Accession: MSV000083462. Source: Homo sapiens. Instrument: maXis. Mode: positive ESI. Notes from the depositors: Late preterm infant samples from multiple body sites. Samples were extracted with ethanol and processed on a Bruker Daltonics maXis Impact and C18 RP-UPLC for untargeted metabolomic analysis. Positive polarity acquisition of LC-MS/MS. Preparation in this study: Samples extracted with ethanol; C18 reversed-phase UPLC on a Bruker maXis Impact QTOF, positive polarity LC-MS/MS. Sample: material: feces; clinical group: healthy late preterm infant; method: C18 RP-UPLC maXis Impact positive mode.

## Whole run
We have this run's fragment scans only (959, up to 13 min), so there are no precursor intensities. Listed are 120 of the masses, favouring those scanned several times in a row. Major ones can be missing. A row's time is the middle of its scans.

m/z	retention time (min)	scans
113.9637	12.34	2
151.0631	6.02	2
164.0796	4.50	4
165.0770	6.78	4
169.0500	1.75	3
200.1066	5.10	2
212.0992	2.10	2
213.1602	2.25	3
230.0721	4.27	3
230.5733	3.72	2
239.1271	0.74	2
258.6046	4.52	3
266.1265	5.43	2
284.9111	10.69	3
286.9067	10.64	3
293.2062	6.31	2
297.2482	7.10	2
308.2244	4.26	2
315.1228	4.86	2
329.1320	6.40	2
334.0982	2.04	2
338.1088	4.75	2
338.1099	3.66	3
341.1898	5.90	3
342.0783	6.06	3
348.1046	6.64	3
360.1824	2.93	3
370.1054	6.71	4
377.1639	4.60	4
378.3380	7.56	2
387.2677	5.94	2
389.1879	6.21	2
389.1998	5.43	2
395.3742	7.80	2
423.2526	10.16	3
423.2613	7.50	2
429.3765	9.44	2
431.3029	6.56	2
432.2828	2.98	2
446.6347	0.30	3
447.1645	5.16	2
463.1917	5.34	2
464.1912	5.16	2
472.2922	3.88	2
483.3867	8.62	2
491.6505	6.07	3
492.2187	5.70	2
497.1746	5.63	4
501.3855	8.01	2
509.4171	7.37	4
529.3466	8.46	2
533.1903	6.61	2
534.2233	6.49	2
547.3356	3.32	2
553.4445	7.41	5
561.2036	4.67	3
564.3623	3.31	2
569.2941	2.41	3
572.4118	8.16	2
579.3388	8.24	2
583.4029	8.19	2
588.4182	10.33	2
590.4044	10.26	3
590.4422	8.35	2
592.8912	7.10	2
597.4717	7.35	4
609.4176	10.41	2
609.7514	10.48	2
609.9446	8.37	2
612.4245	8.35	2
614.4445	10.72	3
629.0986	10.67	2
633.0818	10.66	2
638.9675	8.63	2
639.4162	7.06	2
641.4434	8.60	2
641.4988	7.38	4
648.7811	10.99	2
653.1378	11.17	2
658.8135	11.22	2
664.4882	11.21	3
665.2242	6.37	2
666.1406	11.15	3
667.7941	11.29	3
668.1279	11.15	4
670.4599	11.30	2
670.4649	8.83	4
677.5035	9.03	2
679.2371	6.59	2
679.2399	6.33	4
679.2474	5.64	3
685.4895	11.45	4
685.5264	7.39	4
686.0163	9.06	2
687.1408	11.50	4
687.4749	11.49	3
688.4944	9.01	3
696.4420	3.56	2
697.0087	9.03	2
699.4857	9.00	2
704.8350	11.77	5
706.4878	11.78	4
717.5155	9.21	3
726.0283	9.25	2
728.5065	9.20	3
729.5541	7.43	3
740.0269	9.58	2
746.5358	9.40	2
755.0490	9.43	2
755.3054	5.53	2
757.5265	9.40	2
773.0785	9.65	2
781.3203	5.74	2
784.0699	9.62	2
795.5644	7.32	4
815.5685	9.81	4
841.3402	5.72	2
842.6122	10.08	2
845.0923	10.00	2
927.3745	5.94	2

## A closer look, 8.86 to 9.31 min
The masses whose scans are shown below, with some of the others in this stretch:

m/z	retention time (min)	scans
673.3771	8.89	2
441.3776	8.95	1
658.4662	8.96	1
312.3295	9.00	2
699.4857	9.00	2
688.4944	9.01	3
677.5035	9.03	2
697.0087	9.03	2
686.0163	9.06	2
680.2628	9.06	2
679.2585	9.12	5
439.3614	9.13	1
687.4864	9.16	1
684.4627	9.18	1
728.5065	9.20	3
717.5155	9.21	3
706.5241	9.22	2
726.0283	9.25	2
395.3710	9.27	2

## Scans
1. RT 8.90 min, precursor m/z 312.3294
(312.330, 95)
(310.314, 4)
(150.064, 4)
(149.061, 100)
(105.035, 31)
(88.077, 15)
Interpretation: Ion formula C20H42NO+; adduct and structure open. This scan alone may not settle the call.

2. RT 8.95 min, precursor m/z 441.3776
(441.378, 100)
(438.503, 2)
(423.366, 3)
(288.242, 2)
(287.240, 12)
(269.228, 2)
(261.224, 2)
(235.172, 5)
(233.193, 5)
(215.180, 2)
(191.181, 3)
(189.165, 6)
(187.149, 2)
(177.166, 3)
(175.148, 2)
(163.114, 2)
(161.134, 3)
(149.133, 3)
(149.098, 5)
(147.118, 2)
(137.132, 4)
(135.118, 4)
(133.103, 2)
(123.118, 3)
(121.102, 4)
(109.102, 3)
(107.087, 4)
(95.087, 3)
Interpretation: Likely 11-oxo-alpha-amyrin, CC1CCC2(C)CCC3(C)C(=CC(=O)C4C5(C)CCC(O)C(C)(C)C5CCC43C)C2C1C (C30H48O2, [M+H]+). (p = 0.71).
Assigned peaks:
95.087 = C7H11+
107.087 = C8H11+
109.102 = C8H13+
121.102 = C9H13+
123.118 = C9H15+
133.103 = C10H13+
135.118 = C10H15+
137.132 = C10H17+
147.118 = C11H15+
149.133 = C11H17+
161.134 = C12H17+
175.148 = C13H19+
177.166 = C13H21+
187.149 = C14H19+
189.165 = C14H21+
191.181 = C14H23+
215.180 = C16H23+
233.193 = C16H25O+
235.172 = C15H23O2+
261.224 = C18H29O+
269.228 = C20H29+
287.240 = C20H31O+
423.366 = C30H47O+ loss of H2O
441.378 = C30H49O2+ (precursor)
Candidates for C30H48O2 [M+H]+, with the chance of each:
71% 11-oxo-alpha-amyrin, CC1CCC2(C)CCC3(C)C(=CC(=O)C4C5(C)CCC(O)C(C)(C)C5CCC43C)C2C1C
16% 11-oxo-beta-amyrin, CC1(C)CCC2(C)CCC3(C)C(=CC(=O)C4C5(C)CCC(O)C(C)(C)C5CCC43C)C2C1
13% other

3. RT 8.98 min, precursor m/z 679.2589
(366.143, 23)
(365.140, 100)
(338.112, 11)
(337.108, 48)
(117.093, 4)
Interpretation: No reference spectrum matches. Tentative formulas, best first: C33H43O15+, score 0.53; C31H44NaO15+, score 0.29. The first would be C33H42O15 as [M+H]+. Under C33H43O15+: fragments: 365.140 C22H21O5+, 337.108 C20H17O5+, 117.093 C6H13O2+.

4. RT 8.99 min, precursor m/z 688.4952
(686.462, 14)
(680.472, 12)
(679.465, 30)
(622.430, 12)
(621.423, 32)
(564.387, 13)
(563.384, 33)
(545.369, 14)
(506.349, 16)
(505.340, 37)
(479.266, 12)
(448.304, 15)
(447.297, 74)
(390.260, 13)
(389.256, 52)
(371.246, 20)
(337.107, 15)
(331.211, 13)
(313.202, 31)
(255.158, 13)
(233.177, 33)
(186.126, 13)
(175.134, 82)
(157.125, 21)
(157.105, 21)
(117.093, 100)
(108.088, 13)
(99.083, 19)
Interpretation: Best ion formula, uncertain: C37H70NO10+. This ion alone may not settle the call. (p = 0.55).
Assigned peaks:
99.083 = C6H11O+
117.093 = C6H13O2+
175.134 = C9H19O3+
233.177 = C12H25O4+
255.158 = C14H23O4+
313.202 = C17H29O5+
331.211 = C17H31O6+
389.256 = C20H37O7+
447.297 = C23H43O8+
505.340 = C26H49O9+
545.369 = C29H53O9+
563.384 = C29H55O10+
622.430 = C35H60NO8+

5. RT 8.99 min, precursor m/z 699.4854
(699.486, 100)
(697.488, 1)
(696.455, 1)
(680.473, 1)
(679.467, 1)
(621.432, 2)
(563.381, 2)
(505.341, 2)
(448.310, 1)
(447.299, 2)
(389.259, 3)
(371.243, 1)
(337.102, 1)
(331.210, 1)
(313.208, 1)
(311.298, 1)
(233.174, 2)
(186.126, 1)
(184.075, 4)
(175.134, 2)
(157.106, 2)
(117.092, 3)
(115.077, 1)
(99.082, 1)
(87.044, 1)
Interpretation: Tentatively the lipid PC 30:4 (C38H68NO8P, [M+H]+). What was isolated is the M+1 isotope of that ion. (p = 0.50)

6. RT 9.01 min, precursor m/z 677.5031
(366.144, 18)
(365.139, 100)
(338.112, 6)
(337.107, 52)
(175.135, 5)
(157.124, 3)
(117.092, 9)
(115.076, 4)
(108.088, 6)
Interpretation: Best ion formula, uncertain: C37H70N2NaO7+. This scan alone may not settle the call.

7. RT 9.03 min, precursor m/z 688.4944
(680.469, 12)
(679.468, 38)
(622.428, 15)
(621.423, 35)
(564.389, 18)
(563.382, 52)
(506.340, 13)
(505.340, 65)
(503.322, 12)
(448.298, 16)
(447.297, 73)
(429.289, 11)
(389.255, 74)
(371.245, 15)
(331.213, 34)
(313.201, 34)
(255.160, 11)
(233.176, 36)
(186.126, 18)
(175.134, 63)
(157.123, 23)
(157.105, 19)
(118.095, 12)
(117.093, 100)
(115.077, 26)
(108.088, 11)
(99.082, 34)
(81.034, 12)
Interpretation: Best ion formula, uncertain: C37H70NO10+.
Assigned peaks:
81.034 = C5H5O+
99.082 = C6H11O+
115.077 = C6H11O2+
117.093 = C6H13O2+
157.123 = C9H17O2+
175.134 = C9H19O3+
186.126 = C13H16N+
233.176 = C12H25O4+
255.160 = C14H23O4+
313.201 = C17H29O5+
331.213 = C17H31O6+
371.245 = C20H35O6+
389.255 = C20H37O7+
429.289 = C23H41O7+
447.297 = C23H43O8+
503.322 = C26H47O9+
505.340 = C26H49O9+
563.382 = C29H55O10+

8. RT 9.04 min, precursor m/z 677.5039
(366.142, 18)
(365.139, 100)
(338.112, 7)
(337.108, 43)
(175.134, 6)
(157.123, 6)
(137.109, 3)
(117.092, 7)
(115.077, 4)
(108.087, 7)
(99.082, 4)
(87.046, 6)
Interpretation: Best ion formula, uncertain: C37H70N2NaO7+. This scan alone may not settle the call.

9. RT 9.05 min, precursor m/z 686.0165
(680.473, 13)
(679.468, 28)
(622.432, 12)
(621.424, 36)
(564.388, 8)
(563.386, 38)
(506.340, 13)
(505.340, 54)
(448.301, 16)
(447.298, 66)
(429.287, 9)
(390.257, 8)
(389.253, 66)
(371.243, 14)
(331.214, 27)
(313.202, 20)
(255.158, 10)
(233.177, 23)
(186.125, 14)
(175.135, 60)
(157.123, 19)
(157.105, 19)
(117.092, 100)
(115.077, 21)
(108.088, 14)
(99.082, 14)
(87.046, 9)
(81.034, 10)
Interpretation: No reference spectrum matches. Formula: undetermined. Low-mass fragments fit 99.082 C6H11O+, 87.046 C4H7O2+.

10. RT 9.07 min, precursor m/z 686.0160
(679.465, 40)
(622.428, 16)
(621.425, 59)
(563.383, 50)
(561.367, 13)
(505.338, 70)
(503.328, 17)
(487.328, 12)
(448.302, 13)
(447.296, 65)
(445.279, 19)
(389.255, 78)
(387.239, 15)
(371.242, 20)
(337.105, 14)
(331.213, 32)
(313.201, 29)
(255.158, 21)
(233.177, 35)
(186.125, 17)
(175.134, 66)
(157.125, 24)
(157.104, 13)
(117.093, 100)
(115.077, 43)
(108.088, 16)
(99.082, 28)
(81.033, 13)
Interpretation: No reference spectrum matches. Formula: undetermined. Low-mass fragments fit 99.082 C6H11O+.

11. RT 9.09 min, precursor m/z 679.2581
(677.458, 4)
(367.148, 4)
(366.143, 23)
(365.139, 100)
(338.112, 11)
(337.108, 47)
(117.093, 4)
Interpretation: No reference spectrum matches. Tentative formulas, best first: C33H43O15+, score 0.40.

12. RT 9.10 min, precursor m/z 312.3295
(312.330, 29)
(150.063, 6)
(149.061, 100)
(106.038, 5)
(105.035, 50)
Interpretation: Ion formula C20H42NO+; adduct and structure open. This scan alone may not settle the call. Much of the strong signal is not assigned to this ion.

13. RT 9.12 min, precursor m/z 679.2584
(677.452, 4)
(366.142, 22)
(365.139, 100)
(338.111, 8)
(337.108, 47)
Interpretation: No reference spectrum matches. Tentative formulas, best first: C33H43O15+, score 0.44; C31H44NaO15+, score 0.14.

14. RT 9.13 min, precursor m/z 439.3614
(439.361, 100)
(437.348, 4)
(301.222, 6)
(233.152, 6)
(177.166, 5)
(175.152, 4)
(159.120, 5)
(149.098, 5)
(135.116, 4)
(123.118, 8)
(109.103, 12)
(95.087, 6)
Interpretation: Ion formula C30H47O2+; adduct and structure open. This scan alone may not settle the call.

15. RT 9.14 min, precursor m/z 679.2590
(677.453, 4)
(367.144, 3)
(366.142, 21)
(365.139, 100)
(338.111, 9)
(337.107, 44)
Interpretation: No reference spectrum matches. Tentative formulas, best first: C33H43O15+, score 0.50; C31H44NaO15+, score 0.10.

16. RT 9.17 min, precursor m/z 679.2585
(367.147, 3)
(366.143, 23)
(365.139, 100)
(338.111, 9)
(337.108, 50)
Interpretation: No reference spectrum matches. Tentative formulas, best first: C31H44NaO15+, score 0.11.

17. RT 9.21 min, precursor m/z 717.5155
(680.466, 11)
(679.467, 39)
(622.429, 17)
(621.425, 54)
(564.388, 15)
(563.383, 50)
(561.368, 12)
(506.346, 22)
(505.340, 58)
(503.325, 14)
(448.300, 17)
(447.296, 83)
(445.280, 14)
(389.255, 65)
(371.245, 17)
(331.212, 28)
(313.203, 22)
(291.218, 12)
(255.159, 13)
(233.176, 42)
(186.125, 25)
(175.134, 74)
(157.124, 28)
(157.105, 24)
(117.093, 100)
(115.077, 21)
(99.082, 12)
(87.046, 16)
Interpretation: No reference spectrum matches. Formula: undetermined. Low-mass fragments fit 115.077 C6H11O2+, 87.046 C4H7O2+.

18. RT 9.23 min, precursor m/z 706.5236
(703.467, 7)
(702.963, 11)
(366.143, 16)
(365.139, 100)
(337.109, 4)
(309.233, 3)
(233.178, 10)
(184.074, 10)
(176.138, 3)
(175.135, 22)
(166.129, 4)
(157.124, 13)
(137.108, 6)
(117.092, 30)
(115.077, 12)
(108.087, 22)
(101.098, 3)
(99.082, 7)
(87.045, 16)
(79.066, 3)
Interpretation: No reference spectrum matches. Formula: undetermined. Low-mass fragments fit 137.108 C8H13N2+, 99.082 C6H11O+, 87.045 C4H7O2+.

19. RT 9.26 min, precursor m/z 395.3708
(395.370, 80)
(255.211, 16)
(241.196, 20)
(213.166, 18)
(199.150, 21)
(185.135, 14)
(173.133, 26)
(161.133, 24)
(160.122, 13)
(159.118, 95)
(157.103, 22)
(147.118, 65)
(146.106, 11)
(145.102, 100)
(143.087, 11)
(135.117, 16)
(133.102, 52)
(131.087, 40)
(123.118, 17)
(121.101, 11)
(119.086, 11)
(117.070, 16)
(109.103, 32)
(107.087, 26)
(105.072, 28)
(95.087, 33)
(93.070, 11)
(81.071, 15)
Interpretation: Best ion formula, uncertain: C29H47+. (p = 0.88). Class: Steroids and steroid derivatives.
Assigned peaks:
81.071 = C6H9+
93.070 = C7H9+
95.087 = C7H11+
105.072 = C8H9+
107.087 = C8H11+
117.070 = C9H9+
119.086 = C9H11+
121.101 = C9H13+
123.118 = C9H15+
131.087 = C10H11+
133.102 = C10H13+
135.117 = C10H15+
143.087 = C11H11+
145.102 = C11H13+
147.118 = C11H15+
157.103 = C12H13+
159.118 = C12H15+
161.133 = C12H17+
173.133 = C13H17+
185.135 = C14H17+
199.150 = C15H19+
213.166 = C16H21+
241.196 = C18H25+
255.211 = C19H27+
395.370 = C29H47+ (precursor)
Candidates, with the chance of each:
19% Ikshusterol, CCC(CCC(C)C1CCC2C3C(O)C=C4CC(O)CCC4(C)C3CCC12C)C(C)C as [M+H-2H2O]+
4% Stigmast-4-ene-3,6-diol, CCC(CCC(C)C1CCC2C3CC(O)C4=CC(O)CCC4(C)C3CCC12C)C(C)C as [M+H-2H2O]+
4% CCC(CCC(C)C1CCC2C3C=CC4=CC=CCC4(C)C3CCC12C)C(C)C as [M+H]+
73% other

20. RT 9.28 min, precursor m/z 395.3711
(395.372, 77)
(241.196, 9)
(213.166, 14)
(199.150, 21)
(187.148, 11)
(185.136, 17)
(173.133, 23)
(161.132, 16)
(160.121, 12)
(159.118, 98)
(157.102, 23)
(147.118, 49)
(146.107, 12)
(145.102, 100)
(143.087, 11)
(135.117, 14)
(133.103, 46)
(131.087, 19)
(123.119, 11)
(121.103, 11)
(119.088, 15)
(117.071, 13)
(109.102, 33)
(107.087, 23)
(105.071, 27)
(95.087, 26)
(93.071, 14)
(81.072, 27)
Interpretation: Ion C29H47+, likely [M+H-2H2O]+ of C29H50O2; structure open. (p = 0.90).
Assigned peaks:
93.071 = C7H9+
95.087 = C7H11+
105.071 = C8H9+
107.087 = C8H11+
109.102 = C8H13+
117.071 = C9H9+
119.088 = C9H11+
121.103 = C9H13+
123.119 = C9H15+
131.087 = C10H11+
133.103 = C10H13+
135.117 = C10H15+
143.087 = C11H11+
145.102 = C11H13+
147.118 = C11H15+
157.102 = C12H13+
159.118 = C12H15+
161.132 = C12H17+
173.133 = C13H17+
187.148 = C14H19+
199.150 = C15H19+
213.166 = C16H21+
241.196 = C18H25+
395.372 = C29H47+ (precursor)

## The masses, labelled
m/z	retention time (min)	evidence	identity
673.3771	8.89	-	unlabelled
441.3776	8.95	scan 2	likely 11-oxo-alpha-amyrin, C30H48O2 [M+H]+
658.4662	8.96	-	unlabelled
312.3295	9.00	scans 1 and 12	probably C20H42NO+
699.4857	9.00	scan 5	perhaps an isotope peak of C38H69NO8P+
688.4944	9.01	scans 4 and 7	tentatively C37H70NO10+
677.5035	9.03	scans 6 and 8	tentatively C37H70N2NaO7+
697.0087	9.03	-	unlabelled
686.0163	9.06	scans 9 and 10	unlabelled
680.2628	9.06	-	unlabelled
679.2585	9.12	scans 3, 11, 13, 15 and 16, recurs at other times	unlabelled (perhaps background, or a peak's tail)
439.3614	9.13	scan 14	probably C30H47O2+
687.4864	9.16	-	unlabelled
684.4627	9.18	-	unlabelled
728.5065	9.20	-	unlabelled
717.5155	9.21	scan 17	unlabelled
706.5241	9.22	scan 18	unlabelled
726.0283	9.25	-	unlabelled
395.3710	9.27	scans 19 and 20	probably C29H50O2 [M+H-2H2O]+